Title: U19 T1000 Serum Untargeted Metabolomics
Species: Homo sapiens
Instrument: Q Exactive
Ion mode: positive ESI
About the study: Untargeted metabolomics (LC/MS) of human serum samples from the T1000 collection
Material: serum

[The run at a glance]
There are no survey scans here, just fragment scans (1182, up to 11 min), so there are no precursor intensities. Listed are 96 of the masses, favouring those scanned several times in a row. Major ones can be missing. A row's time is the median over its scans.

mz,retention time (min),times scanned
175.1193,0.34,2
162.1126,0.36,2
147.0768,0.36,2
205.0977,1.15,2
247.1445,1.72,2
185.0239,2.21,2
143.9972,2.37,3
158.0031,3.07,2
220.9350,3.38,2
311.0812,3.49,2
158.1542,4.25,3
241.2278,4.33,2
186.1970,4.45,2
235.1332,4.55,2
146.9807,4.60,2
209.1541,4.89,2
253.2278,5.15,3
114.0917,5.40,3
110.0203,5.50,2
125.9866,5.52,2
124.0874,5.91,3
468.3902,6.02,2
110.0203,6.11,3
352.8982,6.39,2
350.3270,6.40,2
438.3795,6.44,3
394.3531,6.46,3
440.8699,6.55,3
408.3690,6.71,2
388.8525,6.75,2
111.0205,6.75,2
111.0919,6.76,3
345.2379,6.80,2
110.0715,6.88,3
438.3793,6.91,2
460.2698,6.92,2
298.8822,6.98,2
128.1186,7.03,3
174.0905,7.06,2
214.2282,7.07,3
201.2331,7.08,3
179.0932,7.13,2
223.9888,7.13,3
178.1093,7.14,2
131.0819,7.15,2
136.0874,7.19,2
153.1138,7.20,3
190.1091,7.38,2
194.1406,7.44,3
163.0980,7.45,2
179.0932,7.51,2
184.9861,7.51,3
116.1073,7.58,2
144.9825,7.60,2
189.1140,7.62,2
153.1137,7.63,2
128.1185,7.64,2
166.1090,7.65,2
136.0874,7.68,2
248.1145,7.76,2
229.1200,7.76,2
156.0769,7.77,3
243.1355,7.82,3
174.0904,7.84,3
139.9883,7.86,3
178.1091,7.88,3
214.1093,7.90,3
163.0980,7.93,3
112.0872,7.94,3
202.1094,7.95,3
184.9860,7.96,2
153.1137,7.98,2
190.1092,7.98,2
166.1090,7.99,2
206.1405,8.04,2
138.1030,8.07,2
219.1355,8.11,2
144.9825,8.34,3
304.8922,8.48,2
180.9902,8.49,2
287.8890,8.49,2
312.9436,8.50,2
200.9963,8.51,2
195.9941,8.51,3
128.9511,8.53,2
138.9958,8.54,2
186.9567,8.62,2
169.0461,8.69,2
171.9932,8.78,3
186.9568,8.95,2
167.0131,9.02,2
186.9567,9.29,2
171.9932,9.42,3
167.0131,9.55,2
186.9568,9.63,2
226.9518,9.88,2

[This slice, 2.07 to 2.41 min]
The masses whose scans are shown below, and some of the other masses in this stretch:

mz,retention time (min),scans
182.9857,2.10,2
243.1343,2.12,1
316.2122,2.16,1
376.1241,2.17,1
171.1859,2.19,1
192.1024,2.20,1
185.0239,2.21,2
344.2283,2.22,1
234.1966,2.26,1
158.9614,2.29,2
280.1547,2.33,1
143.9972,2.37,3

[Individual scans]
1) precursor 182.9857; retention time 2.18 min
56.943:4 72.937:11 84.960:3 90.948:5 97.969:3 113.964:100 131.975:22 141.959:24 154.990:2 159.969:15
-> Likely inorganic or metal-containing ion. (p = 0.80)

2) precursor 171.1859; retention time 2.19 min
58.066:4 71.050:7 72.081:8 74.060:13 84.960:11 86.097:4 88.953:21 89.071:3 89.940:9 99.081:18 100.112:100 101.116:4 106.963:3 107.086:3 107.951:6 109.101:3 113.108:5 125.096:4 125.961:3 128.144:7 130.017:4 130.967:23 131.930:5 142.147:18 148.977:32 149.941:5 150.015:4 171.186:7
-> C10H23N2+; most likely C10H22N2 as [M+H]+. No structure assigned. (p = 0.84).
Peak formulas, by exact mass:
58.066 C3H8N+
72.081 C4H10N+ loss of C6H13N
86.097 C5H12N+ loss of C5H11N
100.112 C6H14N+ loss of C4H9N
113.108 C6H13N2+ loss of C4H10
128.144 C8H18N+ loss of C2H5N
171.186 C10H23N2+ (precursor)

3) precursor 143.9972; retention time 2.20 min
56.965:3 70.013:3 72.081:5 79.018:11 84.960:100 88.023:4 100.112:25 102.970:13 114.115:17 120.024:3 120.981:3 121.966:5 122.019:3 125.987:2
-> Fragments with one fitting formula: 79.018 C5H3O+.

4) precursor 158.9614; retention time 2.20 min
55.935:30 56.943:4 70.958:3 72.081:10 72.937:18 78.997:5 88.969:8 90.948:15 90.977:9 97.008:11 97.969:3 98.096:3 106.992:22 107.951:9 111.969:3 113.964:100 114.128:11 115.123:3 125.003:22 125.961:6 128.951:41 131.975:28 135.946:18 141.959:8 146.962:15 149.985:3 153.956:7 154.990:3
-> Likely salt cluster ion. (p = 0.80)

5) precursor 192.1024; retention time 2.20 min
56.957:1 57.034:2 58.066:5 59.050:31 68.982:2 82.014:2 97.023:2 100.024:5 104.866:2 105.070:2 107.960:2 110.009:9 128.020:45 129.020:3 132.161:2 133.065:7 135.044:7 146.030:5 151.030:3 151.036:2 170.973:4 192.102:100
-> Ion formula probably C11H14NO2+. This ion alone may not settle the call.

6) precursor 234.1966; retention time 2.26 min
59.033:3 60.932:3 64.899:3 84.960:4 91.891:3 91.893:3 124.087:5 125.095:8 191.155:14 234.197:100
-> C14H24N3+; most likely C14H23N3 as [M+H]+. No structure assigned. This scan alone may not settle the call. (p = 0.75).
Peak formulas, by exact mass:
124.087 C6H10N3+
191.155 C12H19N2+ loss of C2H5N
234.197 C14H24N3+ (precursor)

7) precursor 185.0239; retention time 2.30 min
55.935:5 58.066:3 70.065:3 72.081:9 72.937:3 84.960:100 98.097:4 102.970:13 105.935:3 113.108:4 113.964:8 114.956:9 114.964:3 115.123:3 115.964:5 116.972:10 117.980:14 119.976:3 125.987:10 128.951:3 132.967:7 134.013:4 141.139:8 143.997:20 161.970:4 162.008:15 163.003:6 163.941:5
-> Likely inorganic or metal-containing ion. (p = 0.80)

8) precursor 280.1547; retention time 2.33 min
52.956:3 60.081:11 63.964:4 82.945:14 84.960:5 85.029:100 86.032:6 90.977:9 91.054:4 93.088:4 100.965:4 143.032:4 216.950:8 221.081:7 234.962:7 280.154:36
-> Ion formula C15H22NO4+; adduct and structure open. This scan alone may not settle the call. (p = 0.98).
Peak formulas, by exact mass:
60.081 C3H10N+
85.029 C4H5O2+
91.054 C7H7+
221.081 C12H13O4+ loss of C3H9N
280.154 C15H22NO4+ (precursor)

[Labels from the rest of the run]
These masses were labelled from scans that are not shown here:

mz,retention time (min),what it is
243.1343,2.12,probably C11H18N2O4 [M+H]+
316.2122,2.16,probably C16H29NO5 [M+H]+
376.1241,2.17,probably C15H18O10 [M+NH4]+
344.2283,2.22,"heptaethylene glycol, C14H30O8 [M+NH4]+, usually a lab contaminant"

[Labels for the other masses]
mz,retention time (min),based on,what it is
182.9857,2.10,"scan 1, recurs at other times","probably an inorganic or metal-containing ion (perhaps background, or a peak's tail)"
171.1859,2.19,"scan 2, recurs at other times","probably C10H22N2 [M+H]+ (perhaps background, or a peak's tail)"
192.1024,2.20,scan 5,tentatively C11H14NO2+
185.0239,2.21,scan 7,probably an inorganic or metal-containing ion
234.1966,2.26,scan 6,probably C14H23N3 [M+H]+
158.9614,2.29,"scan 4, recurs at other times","probably a salt cluster ion (perhaps background, or a peak's tail)"
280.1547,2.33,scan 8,probably C15H22NO4+
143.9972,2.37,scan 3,unknown